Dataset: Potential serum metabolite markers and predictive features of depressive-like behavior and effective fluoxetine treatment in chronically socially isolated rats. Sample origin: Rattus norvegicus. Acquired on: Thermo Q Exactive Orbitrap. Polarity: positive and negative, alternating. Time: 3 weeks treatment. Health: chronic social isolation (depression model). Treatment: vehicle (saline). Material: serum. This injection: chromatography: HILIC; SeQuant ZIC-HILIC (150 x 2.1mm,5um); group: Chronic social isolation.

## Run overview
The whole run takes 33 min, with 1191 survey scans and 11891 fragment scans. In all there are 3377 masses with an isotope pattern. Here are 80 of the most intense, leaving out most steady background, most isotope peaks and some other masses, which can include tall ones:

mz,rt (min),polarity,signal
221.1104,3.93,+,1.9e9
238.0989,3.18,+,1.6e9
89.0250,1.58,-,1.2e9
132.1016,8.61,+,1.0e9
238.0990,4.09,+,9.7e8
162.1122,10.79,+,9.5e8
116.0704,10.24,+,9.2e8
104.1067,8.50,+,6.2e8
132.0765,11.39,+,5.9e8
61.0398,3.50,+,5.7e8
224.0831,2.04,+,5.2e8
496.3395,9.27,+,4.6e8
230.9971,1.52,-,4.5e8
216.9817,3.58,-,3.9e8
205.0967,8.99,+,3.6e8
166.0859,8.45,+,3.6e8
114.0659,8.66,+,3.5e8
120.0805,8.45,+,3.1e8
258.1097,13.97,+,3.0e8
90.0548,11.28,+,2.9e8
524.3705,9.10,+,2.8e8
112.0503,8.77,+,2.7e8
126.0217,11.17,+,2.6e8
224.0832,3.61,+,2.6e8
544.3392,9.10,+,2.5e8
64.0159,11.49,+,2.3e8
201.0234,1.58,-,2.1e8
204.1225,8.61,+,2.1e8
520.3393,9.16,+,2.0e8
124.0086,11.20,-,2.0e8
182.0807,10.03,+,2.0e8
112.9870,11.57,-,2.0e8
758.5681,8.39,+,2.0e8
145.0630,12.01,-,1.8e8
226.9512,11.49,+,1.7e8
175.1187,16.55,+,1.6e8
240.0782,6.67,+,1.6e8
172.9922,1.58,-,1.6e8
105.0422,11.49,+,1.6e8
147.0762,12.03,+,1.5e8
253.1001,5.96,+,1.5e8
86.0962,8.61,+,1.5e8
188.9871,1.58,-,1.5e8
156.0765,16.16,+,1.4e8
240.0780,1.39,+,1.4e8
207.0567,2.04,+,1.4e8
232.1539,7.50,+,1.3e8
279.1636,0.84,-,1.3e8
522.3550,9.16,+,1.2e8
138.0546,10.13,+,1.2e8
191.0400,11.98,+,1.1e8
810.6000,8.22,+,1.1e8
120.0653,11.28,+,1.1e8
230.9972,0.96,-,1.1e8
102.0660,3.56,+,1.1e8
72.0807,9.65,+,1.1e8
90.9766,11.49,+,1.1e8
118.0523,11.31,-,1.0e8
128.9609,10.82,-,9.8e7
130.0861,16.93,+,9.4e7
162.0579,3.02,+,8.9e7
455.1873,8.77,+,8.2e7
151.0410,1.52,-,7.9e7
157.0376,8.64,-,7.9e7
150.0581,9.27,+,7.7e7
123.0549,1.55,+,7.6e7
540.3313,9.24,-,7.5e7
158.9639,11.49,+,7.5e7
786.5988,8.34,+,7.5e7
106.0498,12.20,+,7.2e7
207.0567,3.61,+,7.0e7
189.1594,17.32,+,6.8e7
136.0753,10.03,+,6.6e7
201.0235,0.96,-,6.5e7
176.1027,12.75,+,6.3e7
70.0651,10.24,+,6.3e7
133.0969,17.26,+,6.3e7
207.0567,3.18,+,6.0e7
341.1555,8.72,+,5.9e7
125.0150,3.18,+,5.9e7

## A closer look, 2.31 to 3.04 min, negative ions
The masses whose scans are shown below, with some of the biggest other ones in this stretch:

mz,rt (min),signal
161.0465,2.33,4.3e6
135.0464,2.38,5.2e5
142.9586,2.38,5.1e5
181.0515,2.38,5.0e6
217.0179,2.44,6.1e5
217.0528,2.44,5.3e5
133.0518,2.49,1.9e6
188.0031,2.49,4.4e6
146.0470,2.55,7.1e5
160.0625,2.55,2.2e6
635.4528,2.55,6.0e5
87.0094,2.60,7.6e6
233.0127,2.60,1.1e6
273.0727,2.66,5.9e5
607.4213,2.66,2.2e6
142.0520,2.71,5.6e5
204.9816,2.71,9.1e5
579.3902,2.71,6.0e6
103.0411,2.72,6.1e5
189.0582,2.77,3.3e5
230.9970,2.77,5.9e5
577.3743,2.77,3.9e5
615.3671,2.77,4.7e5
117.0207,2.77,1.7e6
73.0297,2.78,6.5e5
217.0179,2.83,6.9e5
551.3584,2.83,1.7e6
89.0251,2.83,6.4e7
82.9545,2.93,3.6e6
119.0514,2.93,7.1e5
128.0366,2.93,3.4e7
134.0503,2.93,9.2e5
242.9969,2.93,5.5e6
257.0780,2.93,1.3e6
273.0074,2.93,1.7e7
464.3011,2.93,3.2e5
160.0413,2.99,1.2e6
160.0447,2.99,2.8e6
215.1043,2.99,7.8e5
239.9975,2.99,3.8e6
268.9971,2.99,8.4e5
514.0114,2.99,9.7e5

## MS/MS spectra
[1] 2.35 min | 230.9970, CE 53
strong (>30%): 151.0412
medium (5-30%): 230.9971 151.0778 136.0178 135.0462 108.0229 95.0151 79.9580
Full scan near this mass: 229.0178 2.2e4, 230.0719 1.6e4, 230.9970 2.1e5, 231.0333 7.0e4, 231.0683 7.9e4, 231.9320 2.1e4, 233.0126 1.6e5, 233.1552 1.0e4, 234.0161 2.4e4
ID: Ion C8H7O6S-, likely [M-H]- of C8H8O6S; structure open.
Peak assignments:
- 95.0151: C5H3O2-
- 108.0229: C6H4O2-•
- 135.0462: C8H7O2- loss of O4S
- 136.0178: C7H4O3-•
- 151.0412: C8H7O3- loss of SO3
- 230.9971: C8H7O6S- (precursor)

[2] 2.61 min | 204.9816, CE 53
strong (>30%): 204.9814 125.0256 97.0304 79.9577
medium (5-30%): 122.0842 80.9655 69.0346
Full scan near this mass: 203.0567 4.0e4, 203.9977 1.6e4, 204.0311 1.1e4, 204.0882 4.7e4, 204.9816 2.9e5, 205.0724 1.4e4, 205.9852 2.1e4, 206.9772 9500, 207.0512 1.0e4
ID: Ion formula probably C6H5O6S-.
Peak assignments:
- 69.0346: C4H5O-
- 80.9655: HO3S-
- 97.0304: C5H5O2-
- 125.0256: C6H5O3- loss of SO3
- 204.9814: C6H5O6S- (precursor)

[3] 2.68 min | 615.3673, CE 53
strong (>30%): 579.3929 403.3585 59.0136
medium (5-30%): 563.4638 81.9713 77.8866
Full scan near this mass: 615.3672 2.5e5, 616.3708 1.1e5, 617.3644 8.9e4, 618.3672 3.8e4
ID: Ion formula probably C33H56ClO8-. Another ion of the same compound would help confirm this.
Peak assignments:
- 59.0136: C2H3O2-
- 403.3585: C27H47O2-
- 579.3929: C33H55O8- loss of HCl

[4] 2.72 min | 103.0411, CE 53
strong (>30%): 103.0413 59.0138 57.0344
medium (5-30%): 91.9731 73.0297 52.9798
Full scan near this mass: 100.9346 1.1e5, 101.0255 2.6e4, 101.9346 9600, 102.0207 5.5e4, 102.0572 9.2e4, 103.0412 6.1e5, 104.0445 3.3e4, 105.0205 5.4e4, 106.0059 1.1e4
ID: Unassigned.

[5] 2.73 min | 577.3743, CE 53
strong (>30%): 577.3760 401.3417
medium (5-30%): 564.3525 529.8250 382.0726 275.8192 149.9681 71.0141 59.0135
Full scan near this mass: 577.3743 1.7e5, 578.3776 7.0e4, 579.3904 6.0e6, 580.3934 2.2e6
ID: Ion formula probably C33H53O8-.

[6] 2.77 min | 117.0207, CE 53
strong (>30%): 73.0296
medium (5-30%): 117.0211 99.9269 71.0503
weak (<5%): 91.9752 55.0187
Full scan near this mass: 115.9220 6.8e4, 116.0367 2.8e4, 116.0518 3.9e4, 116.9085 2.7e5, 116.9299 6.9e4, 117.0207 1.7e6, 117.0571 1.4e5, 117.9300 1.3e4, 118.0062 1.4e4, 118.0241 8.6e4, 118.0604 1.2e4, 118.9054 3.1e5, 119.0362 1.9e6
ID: No confident match or formula.

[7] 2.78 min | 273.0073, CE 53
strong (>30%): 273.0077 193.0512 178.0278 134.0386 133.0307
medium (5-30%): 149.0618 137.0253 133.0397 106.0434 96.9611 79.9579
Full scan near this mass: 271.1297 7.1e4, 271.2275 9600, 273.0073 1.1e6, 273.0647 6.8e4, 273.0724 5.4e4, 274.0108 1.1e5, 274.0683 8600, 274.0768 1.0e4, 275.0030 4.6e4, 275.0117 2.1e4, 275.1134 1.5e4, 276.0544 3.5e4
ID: [M-H]- of C10H10O7S; best candidate, uncertain: ferulic acid 4-sulfate, COc1cc(C=CC(=O)O)ccc1OS(=O)(=O)O. Class: Cinnamic acids and derivatives.
Peak assignments:
- 96.9611: HO4S-
- 133.0307: C8H5O2-
- 134.0386: C8H6O2-•
- 137.0253: C7H5O3-
- 149.0618: C9H9O2-
- 178.0278: C9H6O4-•
- 193.0512: C10H9O4- loss of SO3
- 273.0077: C10H9O7S- (precursor)
Ranked candidates for C10H10O7S [M-H]-:
- ferulic acid 4-sulfate, COc1cc(C=CC(=O)O)ccc1OS(=O)(=O)O: 56%
- Isoferulic acid 3-sulfate, COc1ccc(C=CC(=O)O)cc1OS(=O)(=O)O: 9%
- something else: 35%

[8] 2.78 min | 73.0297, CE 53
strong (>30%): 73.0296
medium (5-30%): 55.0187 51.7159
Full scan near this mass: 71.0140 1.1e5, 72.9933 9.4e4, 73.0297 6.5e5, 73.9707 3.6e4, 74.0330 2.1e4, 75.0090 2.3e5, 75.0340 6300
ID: Ion formula probably C3H5O2-. This scan alone may not settle the call.
Peak assignments:
- 55.0187: C3H3O- loss of H2O
- 73.0296: C3H5O2- (precursor)
Ranked candidates for C3H6O2 [M-H]-:
- propionate, CCC(=O)O: 13%
- Hydroxyacetone, CC(=O)CO: 5%
- something else: 82%

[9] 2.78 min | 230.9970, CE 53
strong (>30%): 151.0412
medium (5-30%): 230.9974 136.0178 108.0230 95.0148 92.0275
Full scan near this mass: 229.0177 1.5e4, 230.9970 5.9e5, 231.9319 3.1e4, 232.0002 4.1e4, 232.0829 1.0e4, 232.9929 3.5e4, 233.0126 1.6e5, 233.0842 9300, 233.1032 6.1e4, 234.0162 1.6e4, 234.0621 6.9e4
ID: Ion formula probably C8H7O6S-.
Peak assignments:
- 95.0148: C5H3O2-
- 136.0178: C7H4O3-•
- 151.0412: C8H7O3- loss of SO3
- 230.9974: C8H7O6S- (precursor)
Ranked candidates for C8H8O6S [M-H]-:
- methyl-4-hydroxybenzoate O-sulfate, COC(=O)c1ccc(OS(=O)(=O)O)cc1: 22%
- Vanillin-4-sulfate, COc1cc(C=O)ccc1OS(=O)(=O)O: 4%
- something else: 74%

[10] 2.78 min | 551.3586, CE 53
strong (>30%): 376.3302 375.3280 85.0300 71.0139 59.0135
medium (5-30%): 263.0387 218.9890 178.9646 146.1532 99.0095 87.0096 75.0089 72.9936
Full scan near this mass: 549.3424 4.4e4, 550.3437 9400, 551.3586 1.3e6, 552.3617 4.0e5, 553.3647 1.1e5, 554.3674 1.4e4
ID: Ion formula probably C31H51O8-.
Peak assignments:
- 59.0135: C2H3O2-
- 71.0139: C3H3O2-
- 72.9936: C2HO3-
- 75.0089: C2H3O3-
- 85.0300: C4H5O2-
- 87.0096: C3H3O3-
- 99.0095: C4H3O3-
- 375.3280: C25H43O2-

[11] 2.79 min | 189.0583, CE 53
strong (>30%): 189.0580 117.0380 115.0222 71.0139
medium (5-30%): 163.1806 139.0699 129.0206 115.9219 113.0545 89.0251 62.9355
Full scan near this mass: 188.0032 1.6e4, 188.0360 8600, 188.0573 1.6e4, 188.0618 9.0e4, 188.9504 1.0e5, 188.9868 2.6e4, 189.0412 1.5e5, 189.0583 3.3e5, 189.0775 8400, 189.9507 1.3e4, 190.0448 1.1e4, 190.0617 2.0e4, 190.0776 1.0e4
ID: Candidate ion formulas, none certain: C8H13O3S-, score 0.76. Top candidate: [M-H]- of C8H14O3S. If C8H13O3S-: fragment formulas: 117.0380 C5H9OS-, 115.0222 C5H7OS-, 89.0251 C3H5O3-, 71.0139 C3H3O2-.

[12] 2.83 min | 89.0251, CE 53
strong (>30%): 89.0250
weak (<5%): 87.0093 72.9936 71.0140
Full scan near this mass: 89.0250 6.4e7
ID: Ion C3H5O3-, likely [M-H]- of C3H6O3; structure open.
Peak assignments:
- 71.0140: C3H3O2- loss of H2O
- 72.9936: C2HO3- loss of CH4
- 89.0250: C3H5O3- (precursor)
Ranked candidates for C3H6O3 [M-H]-:
- Lactic acid, CC(O)C(=O)O: 12%
- 1,1-dihydroxypropan-2-one, CC(=O)C(O)O: 8%
- Dihydroxyacetone, O=C(CO)CO: 6%
- prop-2-ene-1,1,2-triol, C=C(O)C(O)O: 5%
- 3,3-dihydroxypropanal, O=CCC(O)O: 4%
- something else: 65%

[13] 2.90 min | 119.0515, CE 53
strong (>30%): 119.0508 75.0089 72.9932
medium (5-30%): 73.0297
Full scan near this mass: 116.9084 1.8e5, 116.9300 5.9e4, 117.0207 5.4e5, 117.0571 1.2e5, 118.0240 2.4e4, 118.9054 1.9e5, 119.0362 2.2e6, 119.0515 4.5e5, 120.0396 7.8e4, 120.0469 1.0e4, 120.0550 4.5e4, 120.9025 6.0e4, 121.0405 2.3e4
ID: No annotation. The spectrum may be mixed.

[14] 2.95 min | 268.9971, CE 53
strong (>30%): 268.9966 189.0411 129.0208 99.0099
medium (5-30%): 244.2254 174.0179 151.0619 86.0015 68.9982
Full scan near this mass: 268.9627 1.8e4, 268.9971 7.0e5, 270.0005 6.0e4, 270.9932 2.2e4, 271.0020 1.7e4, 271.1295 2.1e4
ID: Ion C7H9O9S-, likely [M-H]- of C7H10O9S; structure open.
Peak assignments:
- 68.9982: C3HO2-
- 99.0099: C4H3O3-
- 174.0179: C6H6O6-•
- 189.0411: C7H9O6- loss of SO3
- 268.9966: C7H9O9S- (precursor)
Ranked candidates for C7H10O9S [M-H]-:
- COC1=C(OS(=O)(=O)O)C(=O)OC1C(O)CO (in silico): 13%
- COC1=C(OS(=O)(=O)O)C(C(O)CO)OC1=O (in silico): 8%
- something else: 79%

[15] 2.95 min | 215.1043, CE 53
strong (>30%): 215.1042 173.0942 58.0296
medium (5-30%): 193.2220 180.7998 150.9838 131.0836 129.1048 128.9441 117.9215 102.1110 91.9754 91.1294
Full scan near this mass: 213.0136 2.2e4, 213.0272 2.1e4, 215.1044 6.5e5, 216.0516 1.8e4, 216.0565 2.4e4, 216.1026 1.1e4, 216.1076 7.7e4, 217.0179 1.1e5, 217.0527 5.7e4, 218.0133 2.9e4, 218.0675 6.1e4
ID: Mass differences fit C2H2O to 173.0942, C3H2O3 to 129.1048.

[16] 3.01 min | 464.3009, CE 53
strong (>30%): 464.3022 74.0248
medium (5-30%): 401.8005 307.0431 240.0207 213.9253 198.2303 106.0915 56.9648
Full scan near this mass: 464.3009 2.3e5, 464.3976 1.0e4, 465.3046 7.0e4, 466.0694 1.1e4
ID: Ion formula probably C26H42NO6-. Class: Steroids and steroid derivatives.
Peak assignments:
- 74.0248: C2H4NO2-
- 464.3022: C26H42NO6- (precursor)
Ranked candidates for C26H43NO6 [M-H]-:
- CC(CCC(=O)NCC(=O)O)C1CCC2C3CC(O)C4CC(O)CCC4(C)C3CC(O)C12C: 16%
- glycohyocholic acid, CC(CCC(=O)NCC(=O)O)C1CCC2C3C(O)C(O)C4CC(O)CCC4(C)C3CCC12C: 6%
- CC(CCC(=O)NCC(=O)O)C1CCC2C3(O)CCC4CC(O)CCC4(C)C3CC(O)C12C: 5%
- something else: 73%

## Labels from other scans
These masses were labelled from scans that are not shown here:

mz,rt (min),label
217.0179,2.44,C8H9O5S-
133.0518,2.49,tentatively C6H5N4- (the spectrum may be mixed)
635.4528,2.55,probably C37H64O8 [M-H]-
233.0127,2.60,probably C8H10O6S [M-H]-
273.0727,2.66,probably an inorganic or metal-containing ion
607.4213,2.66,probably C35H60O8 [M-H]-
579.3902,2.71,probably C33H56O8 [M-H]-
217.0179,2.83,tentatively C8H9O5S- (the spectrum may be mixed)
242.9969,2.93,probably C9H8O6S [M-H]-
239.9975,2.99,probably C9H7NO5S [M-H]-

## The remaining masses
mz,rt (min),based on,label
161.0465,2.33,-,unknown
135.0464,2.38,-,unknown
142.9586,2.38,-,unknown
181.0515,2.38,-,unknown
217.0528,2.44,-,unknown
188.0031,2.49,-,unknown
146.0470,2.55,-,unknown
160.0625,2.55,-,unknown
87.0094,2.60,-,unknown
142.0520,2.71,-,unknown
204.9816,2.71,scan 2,tentatively C6H5O6S-
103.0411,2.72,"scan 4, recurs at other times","unknown (perhaps background, or a peak's tail)"
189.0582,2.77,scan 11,unknown
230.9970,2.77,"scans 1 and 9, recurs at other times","probably C8H8O6S [M-H]- (perhaps background, or a peak's tail)"
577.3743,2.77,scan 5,tentatively C33H53O8-
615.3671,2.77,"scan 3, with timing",probably [M+Cl]- of the molecule that gives 579.3902 (C33H56O8)
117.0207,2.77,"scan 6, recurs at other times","unknown (perhaps background, or a peak's tail)"
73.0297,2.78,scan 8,tentatively C3H5O2-
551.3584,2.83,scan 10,tentatively C31H51O8-
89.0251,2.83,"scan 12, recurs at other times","probably C3H6O3 [M-H]- (perhaps background, or a peak's tail)"
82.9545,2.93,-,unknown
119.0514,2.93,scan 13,unknown
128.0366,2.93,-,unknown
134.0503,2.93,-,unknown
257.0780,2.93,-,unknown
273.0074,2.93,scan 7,"tentatively ferulic acid 4-sulfate, C10H10O7S [M-H]-"
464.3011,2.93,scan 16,tentatively C26H42NO6-
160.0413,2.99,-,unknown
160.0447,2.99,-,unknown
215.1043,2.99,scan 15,unknown
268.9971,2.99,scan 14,probably C7H10O9S [M-H]-
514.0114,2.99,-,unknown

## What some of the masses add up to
- At 2.71 min, 2 masses probably come from one molecule, C33H56O8: 579.3902 [M-H]- and 615.3671 [M+Cl]-.